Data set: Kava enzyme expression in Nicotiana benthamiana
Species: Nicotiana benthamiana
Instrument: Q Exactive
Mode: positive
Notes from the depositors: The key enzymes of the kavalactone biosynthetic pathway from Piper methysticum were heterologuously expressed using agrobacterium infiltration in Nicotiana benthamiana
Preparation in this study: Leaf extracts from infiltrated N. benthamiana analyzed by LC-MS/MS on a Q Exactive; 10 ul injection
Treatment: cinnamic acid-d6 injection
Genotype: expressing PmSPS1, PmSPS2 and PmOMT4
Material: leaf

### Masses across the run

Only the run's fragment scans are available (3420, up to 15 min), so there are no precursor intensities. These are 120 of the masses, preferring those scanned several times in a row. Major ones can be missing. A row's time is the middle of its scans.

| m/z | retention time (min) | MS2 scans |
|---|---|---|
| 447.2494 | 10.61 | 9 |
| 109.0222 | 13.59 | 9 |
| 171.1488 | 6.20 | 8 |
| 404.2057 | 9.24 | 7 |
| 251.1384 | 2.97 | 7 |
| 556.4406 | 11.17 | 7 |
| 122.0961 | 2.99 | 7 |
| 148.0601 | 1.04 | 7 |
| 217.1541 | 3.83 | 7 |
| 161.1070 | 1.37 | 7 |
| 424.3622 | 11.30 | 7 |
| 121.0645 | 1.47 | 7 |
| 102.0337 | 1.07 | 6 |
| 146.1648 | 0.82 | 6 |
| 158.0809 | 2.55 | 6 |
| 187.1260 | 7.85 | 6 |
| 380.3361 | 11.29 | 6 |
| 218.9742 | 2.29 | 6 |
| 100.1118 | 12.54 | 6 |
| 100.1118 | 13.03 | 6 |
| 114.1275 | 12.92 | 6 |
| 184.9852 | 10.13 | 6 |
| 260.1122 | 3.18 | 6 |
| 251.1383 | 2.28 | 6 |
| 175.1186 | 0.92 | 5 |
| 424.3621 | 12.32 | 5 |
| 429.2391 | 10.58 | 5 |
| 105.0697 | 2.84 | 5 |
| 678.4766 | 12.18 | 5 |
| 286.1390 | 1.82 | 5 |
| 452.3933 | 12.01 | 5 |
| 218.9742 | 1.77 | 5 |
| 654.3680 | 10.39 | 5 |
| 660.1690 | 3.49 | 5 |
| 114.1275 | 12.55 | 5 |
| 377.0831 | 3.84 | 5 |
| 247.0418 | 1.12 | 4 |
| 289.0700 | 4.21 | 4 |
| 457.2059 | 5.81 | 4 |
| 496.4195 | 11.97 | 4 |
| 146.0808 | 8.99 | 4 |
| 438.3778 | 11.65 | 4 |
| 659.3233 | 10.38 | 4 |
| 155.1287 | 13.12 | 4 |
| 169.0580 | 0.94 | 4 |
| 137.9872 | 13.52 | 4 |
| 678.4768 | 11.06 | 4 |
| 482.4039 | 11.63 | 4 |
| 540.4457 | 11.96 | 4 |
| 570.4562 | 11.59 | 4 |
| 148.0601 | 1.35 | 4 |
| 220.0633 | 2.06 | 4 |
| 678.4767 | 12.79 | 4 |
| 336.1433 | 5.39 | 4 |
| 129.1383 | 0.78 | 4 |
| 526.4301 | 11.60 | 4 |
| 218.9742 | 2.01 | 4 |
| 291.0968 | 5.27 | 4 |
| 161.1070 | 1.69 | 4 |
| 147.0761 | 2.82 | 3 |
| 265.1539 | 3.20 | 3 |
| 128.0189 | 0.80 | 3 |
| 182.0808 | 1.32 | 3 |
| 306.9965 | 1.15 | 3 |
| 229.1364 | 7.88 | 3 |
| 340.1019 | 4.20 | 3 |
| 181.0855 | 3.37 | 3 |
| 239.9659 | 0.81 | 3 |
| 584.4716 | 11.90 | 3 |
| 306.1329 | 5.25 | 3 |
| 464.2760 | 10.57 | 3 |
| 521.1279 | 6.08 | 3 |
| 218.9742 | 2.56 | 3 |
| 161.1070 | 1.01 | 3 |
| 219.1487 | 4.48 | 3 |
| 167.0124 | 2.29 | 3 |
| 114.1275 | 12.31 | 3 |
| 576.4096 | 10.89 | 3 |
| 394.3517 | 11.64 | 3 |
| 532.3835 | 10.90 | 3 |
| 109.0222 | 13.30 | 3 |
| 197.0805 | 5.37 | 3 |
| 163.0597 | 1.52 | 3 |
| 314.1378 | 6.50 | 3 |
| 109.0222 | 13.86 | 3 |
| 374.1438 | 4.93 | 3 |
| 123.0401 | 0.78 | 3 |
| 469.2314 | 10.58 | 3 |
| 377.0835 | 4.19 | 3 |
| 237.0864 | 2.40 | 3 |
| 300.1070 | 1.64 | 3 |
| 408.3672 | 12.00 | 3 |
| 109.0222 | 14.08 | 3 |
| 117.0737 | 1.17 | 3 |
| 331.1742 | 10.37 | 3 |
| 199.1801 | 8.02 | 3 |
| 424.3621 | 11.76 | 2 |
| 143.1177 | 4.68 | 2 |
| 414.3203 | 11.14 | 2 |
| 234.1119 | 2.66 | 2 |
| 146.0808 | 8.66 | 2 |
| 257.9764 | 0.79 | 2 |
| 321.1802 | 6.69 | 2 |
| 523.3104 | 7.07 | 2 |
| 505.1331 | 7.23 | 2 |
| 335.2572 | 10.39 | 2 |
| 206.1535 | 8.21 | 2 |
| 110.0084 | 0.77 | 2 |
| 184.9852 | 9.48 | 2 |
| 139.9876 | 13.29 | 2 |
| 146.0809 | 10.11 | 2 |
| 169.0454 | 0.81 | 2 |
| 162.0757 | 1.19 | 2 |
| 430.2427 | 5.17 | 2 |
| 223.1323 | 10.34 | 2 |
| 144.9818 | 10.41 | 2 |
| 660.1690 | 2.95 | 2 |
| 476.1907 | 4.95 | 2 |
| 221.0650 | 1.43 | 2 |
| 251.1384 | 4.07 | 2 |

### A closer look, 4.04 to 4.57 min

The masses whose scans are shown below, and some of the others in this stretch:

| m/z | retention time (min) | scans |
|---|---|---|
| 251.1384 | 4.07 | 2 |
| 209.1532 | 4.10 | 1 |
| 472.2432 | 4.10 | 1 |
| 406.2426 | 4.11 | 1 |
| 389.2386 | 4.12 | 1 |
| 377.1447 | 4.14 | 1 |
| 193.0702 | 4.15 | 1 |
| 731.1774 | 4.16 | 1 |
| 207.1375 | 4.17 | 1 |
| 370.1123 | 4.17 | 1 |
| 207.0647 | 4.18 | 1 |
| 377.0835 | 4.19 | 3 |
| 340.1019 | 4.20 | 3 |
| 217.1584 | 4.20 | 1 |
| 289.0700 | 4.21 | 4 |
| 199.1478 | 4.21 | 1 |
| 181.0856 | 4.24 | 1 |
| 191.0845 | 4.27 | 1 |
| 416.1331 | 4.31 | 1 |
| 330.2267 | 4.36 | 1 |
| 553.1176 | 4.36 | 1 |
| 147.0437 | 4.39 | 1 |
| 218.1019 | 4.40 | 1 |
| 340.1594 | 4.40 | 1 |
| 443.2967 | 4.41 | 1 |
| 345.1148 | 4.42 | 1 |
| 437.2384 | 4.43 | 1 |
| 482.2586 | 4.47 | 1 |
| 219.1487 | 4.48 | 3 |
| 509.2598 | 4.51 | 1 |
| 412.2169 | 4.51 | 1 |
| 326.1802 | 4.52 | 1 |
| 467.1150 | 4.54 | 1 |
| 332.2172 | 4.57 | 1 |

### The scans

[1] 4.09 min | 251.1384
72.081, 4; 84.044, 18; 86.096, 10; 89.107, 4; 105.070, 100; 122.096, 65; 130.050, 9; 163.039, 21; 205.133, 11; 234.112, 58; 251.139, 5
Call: Ion C13H19N2O3+, likely [M+H]+ of C13H18N2O3; structure open. (p = 0.98).
Chance of each structure for C13H18N2O3 [M+H]+:
2-amino-5-oxo-5-(2-phenylethylamino)pentanoic acid, NC(CCC(=O)NCCc1ccccc1)C(=O)O (in silico) (0.23)
none of these (0.77)
Fragment ions:
251.139 C13H19N2O3+ (precursor)
234.112 C13H16NO3+
205.133 C12H17N2O+
163.039 C9H7O3+
130.050 C5H8NO3+
122.096 C8H12N+
105.070 C8H9+
86.096 C5H12N+
84.044 C4H6NO+
72.081 C4H10N+

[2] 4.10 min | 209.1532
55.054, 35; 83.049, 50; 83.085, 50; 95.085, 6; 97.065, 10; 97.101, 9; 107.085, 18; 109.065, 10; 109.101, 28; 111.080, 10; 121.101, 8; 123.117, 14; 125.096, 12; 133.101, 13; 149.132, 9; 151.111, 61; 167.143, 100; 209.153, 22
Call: The ion is C13H21O2+. (p = 1.00).
Fragment ions:
209.153 C13H21O2+ (precursor)
167.143 C11H19O+
151.111 C10H15O+
149.132 C11H17+
133.101 C10H13+
125.096 C8H13O+
123.117 C9H15+
121.101 C9H13+
111.080 C7H11O+
109.101 C8H13+
109.065 C7H9O+
107.085 C8H11+
97.101 C7H13+
97.065 C6H9O+
95.085 C7H11+
83.085 C6H11+
83.049 C5H7O+
55.054 C4H7+

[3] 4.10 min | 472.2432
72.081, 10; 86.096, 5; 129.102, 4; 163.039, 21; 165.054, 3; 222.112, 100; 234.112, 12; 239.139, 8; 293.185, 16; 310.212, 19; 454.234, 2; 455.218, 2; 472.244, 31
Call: [M+H]+ of C25H33N3O6; best candidate, uncertain: O=C(C=Cc1ccc(O)c(O)c1)NCCCCNCCCNC(=O)CCc1ccc(O)c(O)c1. (p = 0.55).
Chance of each structure for C25H33N3O6 [M+H]+:
O=C(C=Cc1ccc(O)c(O)c1)NCCCCNCCCNC(=O)CCc1ccc(O)c(O)c1 (0.55)
none of these (0.45)
Fragment ions:
472.244 C25H34N3O6+ (precursor)
310.212 C16H28N3O3+
293.185 C16H25N2O3+
239.139 C12H19N2O3+
234.112 C13H16NO3+
222.112 C12H16NO3+
163.039 C9H7O3+
86.096 C5H12N+
72.081 C4H10N+

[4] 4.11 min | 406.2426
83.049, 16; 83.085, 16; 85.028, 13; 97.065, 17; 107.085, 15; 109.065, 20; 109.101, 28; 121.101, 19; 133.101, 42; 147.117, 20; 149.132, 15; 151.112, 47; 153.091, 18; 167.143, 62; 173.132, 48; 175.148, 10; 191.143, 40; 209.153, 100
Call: Ion C19H36NO8+, likely [M+NH4]+ of C19H32O8; structure open. (p = 0.99). Class: Prenol lipids.
Fragment ions:
209.153 C13H21O2+
191.143 C13H19O+
175.148 C13H19+
173.132 C13H17+
167.143 C11H19O+
153.091 C9H13O2+
151.112 C10H15O+
149.132 C11H17+
147.117 C11H15+
133.101 C10H13+
121.101 C9H13+
109.101 C8H13+
109.065 C7H9O+
107.085 C8H11+
97.065 C6H9O+
85.028 C4H5O2+
83.085 C6H11+
83.049 C5H7O+

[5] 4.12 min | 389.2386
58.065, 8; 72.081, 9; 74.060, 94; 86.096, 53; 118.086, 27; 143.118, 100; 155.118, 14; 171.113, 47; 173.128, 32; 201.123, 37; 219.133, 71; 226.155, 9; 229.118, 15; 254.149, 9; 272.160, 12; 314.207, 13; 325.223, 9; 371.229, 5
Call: Ion C17H33N4O6+, likely [M+H]+ of C17H32N4O6; structure open. (p = 1.00).
Fragment ions:
371.229 C17H31N4O5+
325.223 C16H29N4O3+
314.207 C15H28N3O4+
272.160 C12H22N3O4+
254.149 C12H20N3O3+
229.118 C10H17N2O4+
226.155 C11H20N3O2+
219.133 C9H19N2O4+
201.123 C9H17N2O3+
173.128 C8H17N2O2+
171.113 C8H15N2O2+
155.118 C8H15N2O+
143.118 C7H15N2O+
118.086 C5H12NO2+
86.096 C5H12N+
74.060 C3H8NO+
72.081 C4H10N+
58.065 C3H8N+

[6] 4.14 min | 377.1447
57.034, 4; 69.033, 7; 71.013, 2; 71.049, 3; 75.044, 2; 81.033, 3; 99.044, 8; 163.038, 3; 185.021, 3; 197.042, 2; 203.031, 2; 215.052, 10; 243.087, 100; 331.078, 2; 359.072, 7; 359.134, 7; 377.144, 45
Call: C17H20N4O6, seen as [M+H]+. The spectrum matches Riboflavin, Cc1cc2nc3c(=O)[nH]c(=O)nc-3n(CC(O)C(O)C(O)CO)c2cc1C (MSI level 2). Isomers are not excluded. Compound class: Pteridines and derivatives.
Fragment ions:
377.144 C17H21N4O6+ (precursor)
359.134 C17H19N4O5+
243.087 C12H11N4O2+ from *n1c2nc(=O)[nH]c(=O)c-2nc2cc(C)c(C)cc21
99.044 C5H7O2+
81.033 C5H5O+
75.044 C3H7O2+
71.049 C4H7O+
71.013 C3H3O2+
69.033 C4H5O+
57.034 C3H5O+

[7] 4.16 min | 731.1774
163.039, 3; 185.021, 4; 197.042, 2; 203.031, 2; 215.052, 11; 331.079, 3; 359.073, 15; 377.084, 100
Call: The ion is C32H36NaO18+. (p = 0.98). Class: Organooxygen compounds.
Fragment ions:
377.084 C16H18NaO9+
359.073 C16H16NaO8+
215.052 C7H12NaO6+

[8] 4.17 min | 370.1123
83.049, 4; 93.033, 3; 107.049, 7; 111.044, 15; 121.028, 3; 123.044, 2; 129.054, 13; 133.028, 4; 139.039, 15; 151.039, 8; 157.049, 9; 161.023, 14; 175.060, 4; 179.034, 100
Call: The ion is C16H20NO9+. (p = 1.00).
Fragment ions:
179.034 C9H7O4+
161.023 C9H5O3+
157.049 C7H9O4+
151.039 C8H7O3+
139.039 C7H7O3+
133.028 C8H5O2+
129.054 C6H9O3+
111.044 C6H7O2+
107.049 C7H7O+
83.049 C5H7O+

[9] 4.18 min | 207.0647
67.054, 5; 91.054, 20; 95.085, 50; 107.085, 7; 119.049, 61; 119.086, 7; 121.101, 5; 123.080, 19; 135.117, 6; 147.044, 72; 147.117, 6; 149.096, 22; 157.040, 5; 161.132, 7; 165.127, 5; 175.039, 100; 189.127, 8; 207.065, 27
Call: The ion is C11H11O4+. (p = 1.00). Class: Cinnamic acids and derivatives.
Fragment ions:
207.065 C11H11O4+ (precursor)
175.039 C10H7O3+
147.044 C9H7O2+
123.080 C8H11O+
119.086 C9H11+
119.049 C8H7O+
107.085 C8H11+
91.054 C7H7+
67.054 C5H7+

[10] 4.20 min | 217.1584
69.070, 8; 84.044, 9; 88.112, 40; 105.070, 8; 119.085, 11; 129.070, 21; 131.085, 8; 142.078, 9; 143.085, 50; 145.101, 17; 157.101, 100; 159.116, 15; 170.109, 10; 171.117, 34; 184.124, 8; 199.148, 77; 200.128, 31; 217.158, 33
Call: The ion is C15H21O+. (p = 1.00).
Fragment ions:
217.158 C15H21O+ (precursor)
199.148 C15H19+
171.117 C13H15+
159.116 C12H15+
157.101 C12H13+
145.101 C11H13+
143.085 C11H11+
131.085 C10H11+
129.070 C10H9+
119.085 C9H11+
105.070 C8H9+
69.070 C5H9+

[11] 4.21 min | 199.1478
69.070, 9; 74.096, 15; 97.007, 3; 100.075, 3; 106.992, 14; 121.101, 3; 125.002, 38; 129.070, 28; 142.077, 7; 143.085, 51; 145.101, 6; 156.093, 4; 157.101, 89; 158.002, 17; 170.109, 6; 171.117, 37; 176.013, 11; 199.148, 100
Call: The ion is C15H19+. (p = 0.95).
Fragment ions:
199.148 C15H19+ (precursor)
171.117 C13H15+
157.101 C12H13+
145.101 C11H13+
143.085 C11H11+
129.070 C10H9+
69.070 C5H9+

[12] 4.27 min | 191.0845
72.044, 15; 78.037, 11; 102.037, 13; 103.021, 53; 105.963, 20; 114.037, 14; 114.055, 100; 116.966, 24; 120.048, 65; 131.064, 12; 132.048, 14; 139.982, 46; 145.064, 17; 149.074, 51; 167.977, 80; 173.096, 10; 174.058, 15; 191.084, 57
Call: Ion C7H15N2O2S+, likely [M+H]+ of C7H14N2O2S; structure open. (p = 0.82). Class: Carboxylic acids and derivatives.
Chance of each structure for C7H14N2O2S [M+H]+:
S-[2-(3-aminopropanoylamino)ethyl] ethanethioate, CC(=O)SCCNC(=O)CCN (0.18)
CC(=O)NCCC(=O)SCCN (in silico) (0.03)
none of these (0.79)
Fragment ions:
191.084 C7H15N2O2S+ (precursor)
174.058 C7H12NO2S+
149.074 C5H13N2OS+
132.048 C5H10NOS+
131.064 C5H11N2S+
120.048 C4H10NOS+
114.055 C5H8NO2+
114.037 C5H8NS+
103.021 C4H7OS+
102.037 C4H8NS+
78.037 C2H8NS+
72.044 C3H6NO+

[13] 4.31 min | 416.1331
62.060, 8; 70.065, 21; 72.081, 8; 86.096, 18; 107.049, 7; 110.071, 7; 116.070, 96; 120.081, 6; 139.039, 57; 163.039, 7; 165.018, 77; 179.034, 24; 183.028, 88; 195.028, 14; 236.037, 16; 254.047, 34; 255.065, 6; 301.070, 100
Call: Ion C21H22NO8+, likely [M+H]+ of C21H21NO8; structure open. (p = 0.96). Class: Flavonoids.
Fragment ions:
301.070 C16H13O6+
255.065 C15H11O4+
195.028 C9H7O5+
183.028 C8H7O5+
179.034 C9H7O4+
165.018 C8H5O4+
163.039 C9H7O3+
139.039 C7H7O3+
120.081 C8H10N+
116.070 C5H10NO2+
107.049 C7H7O+
86.096 C5H12N+
72.081 C4H10N+
70.065 C4H8N+
62.060 C2H8NO+

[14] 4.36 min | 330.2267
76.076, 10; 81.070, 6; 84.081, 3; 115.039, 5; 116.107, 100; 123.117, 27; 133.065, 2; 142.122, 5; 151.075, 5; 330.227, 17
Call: Ion C17H32NO5+, likely [M+H]+ of C17H31NO5; structure open. (p = 0.97). Class: Fatty Acyls.
Chance of each structure for C17H31NO5 [M+H]+:
COCCN1C(C)(C)CC(OC(=O)CCCC(=O)O)CC1(C)C (in silico) (0.09)
COCCN1C(C)(C)CC(OC(=O)CCC(=O)OC)CC1(C)C (in silico) (0.06)
none of these (0.85)
Fragment ions:
330.227 C17H32NO5+ (precursor)
151.075 C9H11O2+
142.122 C8H16NO+
123.117 C9H15+
116.107 C6H14NO+
115.039 C5H7O3+
81.070 C6H9+
76.076 C3H10NO+

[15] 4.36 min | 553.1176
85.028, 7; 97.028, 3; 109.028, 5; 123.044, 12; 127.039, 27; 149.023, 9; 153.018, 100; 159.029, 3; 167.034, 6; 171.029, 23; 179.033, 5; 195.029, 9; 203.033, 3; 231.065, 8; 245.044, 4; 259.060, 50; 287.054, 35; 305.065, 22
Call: Ion C24H25O15+, likely [M+H]+ of C24H24O15; structure open. (p = 0.97). Class: Flavonoids.
Fragment ions:
305.065 C15H13O7+
287.054 C15H11O6+
259.060 C14H11O5+
245.044 C13H9O5+
231.065 C13H11O4+
195.029 C9H7O5+
179.033 C9H7O4+
171.029 C7H7O5+
167.034 C8H7O4+
153.018 C7H5O4+
149.023 C8H5O3+
127.039 C6H7O3+
123.044 C7H7O2+
109.028 C6H5O2+
85.028 C4H5O2+

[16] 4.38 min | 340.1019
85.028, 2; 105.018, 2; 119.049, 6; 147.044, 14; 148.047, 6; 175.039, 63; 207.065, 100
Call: The ion is C15H18NO8+. (p = 1.00).
Fragment ions:
207.065 C11H11O4+
175.039 C10H7O3+
147.044 C9H7O2+
119.049 C8H7O+

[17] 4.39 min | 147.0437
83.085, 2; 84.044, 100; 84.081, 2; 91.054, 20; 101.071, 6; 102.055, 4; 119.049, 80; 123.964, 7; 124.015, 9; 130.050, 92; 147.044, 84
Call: The ion is C9H7O2+. Much of the strong signal is not assigned to this ion.

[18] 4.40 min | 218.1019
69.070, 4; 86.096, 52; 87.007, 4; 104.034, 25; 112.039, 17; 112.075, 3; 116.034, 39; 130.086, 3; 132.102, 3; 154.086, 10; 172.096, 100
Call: Ion C9H16NO5+, likely [M+H]+ of C9H15NO5; structure open. (p = 1.00). Class: Carboxylic acids and derivatives.
Chance of each structure for C9H15NO5 [M+H]+:
2-[(2-carboxyacetyl)amino]-4-methylpentanoic acid, CC(C)CC(NC(=O)CC(=O)O)C(=O)O (in silico) (0.20)
none of these (0.80)
Fragment ions:
172.096 C8H14NO3+
154.086 C8H12NO2+
116.034 C4H6NO3+
112.039 C5H6NO2+
104.034 C3H6NO3+
86.096 C5H12N+
69.070 C5H9+

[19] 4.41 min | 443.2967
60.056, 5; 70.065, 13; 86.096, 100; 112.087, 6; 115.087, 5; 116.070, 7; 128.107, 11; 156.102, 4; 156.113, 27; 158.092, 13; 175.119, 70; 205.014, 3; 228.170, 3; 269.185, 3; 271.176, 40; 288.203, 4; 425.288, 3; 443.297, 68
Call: Ion C20H39N6O5+, likely [M+H]+ of C20H38N6O5; structure open. (p = 0.98).
Fragment ions:
443.297 C20H39N6O5+ (precursor)
271.176 C12H23N4O3+
175.119 C6H15N4O2+
158.092 C6H12N3O2+
156.113 C7H14N3O+
156.102 C8H14NO2+
128.107 C7H14NO+
116.070 C5H10NO2+
115.087 C5H11N2O+
112.087 C5H10N3+
86.096 C5H12N+
70.065 C4H8N+

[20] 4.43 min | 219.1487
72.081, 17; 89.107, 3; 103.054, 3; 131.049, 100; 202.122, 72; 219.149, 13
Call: The ion is C13H19N2O+. Possibly formed in the source. (p = 1.00).
Fragment ions:
219.149 C13H19N2O+ (precursor)
202.122 C13H16NO+
131.049 C9H7O+
72.081 C4H10N+

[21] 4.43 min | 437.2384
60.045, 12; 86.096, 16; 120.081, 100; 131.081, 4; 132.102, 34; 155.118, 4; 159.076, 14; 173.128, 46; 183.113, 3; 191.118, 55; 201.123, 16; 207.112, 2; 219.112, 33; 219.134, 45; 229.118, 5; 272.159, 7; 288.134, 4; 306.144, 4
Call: Ion C21H33N4O6+, likely [M+H]+ of C21H32N4O6; structure open. (p = 1.00). Class: Polypeptides.
Fragment ions:
272.159 C12H22N3O4+
229.118 C10H17N2O4+
219.134 C9H19N2O4+
219.112 C12H15N2O2+
201.123 C9H17N2O3+
191.118 C11H15N2O+
173.128 C8H17N2O2+
159.076 C6H11N2O3+
132.102 C6H14NO2+
120.081 C8H10N+
86.096 C5H12N+
60.045 C2H6NO+

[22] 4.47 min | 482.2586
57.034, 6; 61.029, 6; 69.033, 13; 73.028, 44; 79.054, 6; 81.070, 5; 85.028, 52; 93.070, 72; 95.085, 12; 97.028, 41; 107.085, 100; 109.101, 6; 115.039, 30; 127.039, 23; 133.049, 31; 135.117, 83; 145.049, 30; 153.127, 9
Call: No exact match. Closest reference: [(1S,5R)-6,6-Dimethylbicyclo[3.1.1]hept-2-en-2-yl]methyl 6-O-alpha-L-arabinopyranosyl-beta-D-glucopyranoside, CC1(C)C2CC=C(COC3OC(COC4OCC(O)C(O)C4O)C(O)C(O)C3O)C1C2 ([M+NH4]+ 464.2490), shifted by +18.0106 (+H2O). Ion formula C21H40NO11+. Treat the relationship as a lead only.
Fragment ions:
153.127 C10H17O+
145.049 C6H9O4+
135.117 C10H15+
133.049 C5H9O4+
127.039 C6H7O3+
115.039 C5H7O3+
107.085 C8H11+
97.028 C5H5O2+
93.070 C7H9+
85.028 C4H5O2+
79.054 C6H7+
73.028 C3H5O2+
69.033 C4H5O+
61.029 C2H5O2+
57.034 C3H5O+

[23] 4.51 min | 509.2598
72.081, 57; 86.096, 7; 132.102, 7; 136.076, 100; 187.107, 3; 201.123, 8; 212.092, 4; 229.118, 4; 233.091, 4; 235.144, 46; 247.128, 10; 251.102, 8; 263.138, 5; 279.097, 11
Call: Ion C24H37N4O8+, likely [M+H]+ of C24H36N4O8; structure open. (p = 1.00). Class: Polypeptides.
Chance of each structure for C24H36N4O8 [M+H]+:
CC(C)CC(NC(=O)C(CC(=O)O)NC(=O)C(Cc1ccc(O)cc1)NC(=O)C(N)C(C)C)C(=O)O (in silico) (0.13)
CCC(C)C(NC(=O)C(CC(=O)O)NC(=O)C(Cc1ccc(O)cc1)NC(=O)C(N)C(C)C)C(=O)O (in silico) (0.03)
none of these (0.84)
Fragment ions:
279.097 C13H15N2O5+
263.138 C14H19N2O3+
251.102 C12H15N2O4+
247.128 C10H19N2O5+
235.144 C13H19N2O2+
201.123 C9H17N2O3+
136.076 C8H10NO+
132.102 C6H14NO2+
86.096 C5H12N+
72.081 C4H10N+

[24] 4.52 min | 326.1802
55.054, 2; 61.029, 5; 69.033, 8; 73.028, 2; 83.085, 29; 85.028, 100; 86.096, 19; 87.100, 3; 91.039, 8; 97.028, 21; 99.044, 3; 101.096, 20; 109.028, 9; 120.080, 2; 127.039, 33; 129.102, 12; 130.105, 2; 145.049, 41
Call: Ion C13H28NO8+, likely [M+NH4]+ of C13H24O8; structure open. (p = 0.95). Class: Fatty Acyls.
Fragment ions:
145.049 C6H9O4+
127.039 C6H7O3+
109.028 C6H5O2+
101.096 C6H13O+
97.028 C5H5O2+
91.039 C3H7O3+
85.028 C4H5O2+
83.085 C6H11+
69.033 C4H5O+
61.029 C2H5O2+

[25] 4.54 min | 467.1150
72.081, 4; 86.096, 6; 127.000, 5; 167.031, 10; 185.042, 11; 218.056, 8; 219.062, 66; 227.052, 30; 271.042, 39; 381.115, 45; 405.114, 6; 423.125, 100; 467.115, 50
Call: Ion C19H24NaO12+, likely [M+Na]+ of C19H24O12; structure open. (p = 0.96).
Fragment ions:
467.115 C19H24NaO12+ (precursor)
423.125 C18H24NaO10+
405.114 C18H22NaO9+
381.115 C16H22NaO9+
271.042 C9H12NaO8+
227.052 C8H12NaO6+
219.062 C10H12NaO4+
185.042 C6H10NaO5+
167.031 C6H8NaO4+
127.000 C3H4NaO4+

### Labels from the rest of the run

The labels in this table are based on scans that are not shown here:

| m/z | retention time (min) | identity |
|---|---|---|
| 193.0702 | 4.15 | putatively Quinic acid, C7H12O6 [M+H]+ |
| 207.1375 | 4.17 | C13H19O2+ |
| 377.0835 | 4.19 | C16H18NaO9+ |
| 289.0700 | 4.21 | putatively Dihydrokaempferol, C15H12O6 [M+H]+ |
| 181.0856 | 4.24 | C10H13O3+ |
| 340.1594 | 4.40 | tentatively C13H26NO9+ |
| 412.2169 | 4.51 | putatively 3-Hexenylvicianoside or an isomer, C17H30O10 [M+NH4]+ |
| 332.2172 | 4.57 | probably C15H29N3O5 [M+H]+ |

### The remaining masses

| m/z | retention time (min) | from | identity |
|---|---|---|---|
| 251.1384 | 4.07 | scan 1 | probably C13H18N2O3 [M+H]+ |
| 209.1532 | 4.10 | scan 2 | C13H21O2+ |
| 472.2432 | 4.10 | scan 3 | tentatively O=C(C=Cc1ccc(O)c(O)c1)NCCCCNCCCNC(=O)CCc1ccc(O)c(O)c1, C25H33N3O6 [M+H]+ |
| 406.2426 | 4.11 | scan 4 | probably C19H32O8 [M+NH4]+ |
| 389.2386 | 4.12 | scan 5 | probably C17H32N4O6 [M+H]+ |
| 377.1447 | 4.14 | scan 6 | putatively Riboflavin, C17H20N4O6 [M+H]+ |
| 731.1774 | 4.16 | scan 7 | C32H36NaO18+ |
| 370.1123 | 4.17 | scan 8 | C16H20NO9+ |
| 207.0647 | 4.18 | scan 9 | C11H11O4+ |
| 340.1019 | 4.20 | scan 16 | C15H18NO8+ |
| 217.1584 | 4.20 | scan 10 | C15H21O+ |
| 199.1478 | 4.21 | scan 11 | C15H19+ |
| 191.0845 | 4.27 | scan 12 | probably C7H14N2O2S [M+H]+ |
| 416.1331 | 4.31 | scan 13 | probably C21H21NO8 [M+H]+ |
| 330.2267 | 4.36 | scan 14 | probably C17H31NO5 [M+H]+ |
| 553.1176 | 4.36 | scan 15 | probably C24H24O15 [M+H]+ |
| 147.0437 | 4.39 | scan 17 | probably C9H7O2+ (the spectrum may be mixed) |
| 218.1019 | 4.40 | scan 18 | probably C9H15NO5 [M+H]+ |
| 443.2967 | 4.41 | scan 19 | probably C20H38N6O5 [M+H]+ |
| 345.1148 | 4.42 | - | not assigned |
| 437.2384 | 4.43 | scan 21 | probably C21H32N4O6 [M+H]+ |
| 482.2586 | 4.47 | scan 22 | C21H40NO11+ |
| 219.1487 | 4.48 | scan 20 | C13H19N2O+ |
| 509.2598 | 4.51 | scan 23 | probably C24H36N4O8 [M+H]+ |
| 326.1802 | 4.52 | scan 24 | probably C13H24O8 [M+NH4]+ |
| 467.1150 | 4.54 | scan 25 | probably C19H24O12 [M+Na]+ |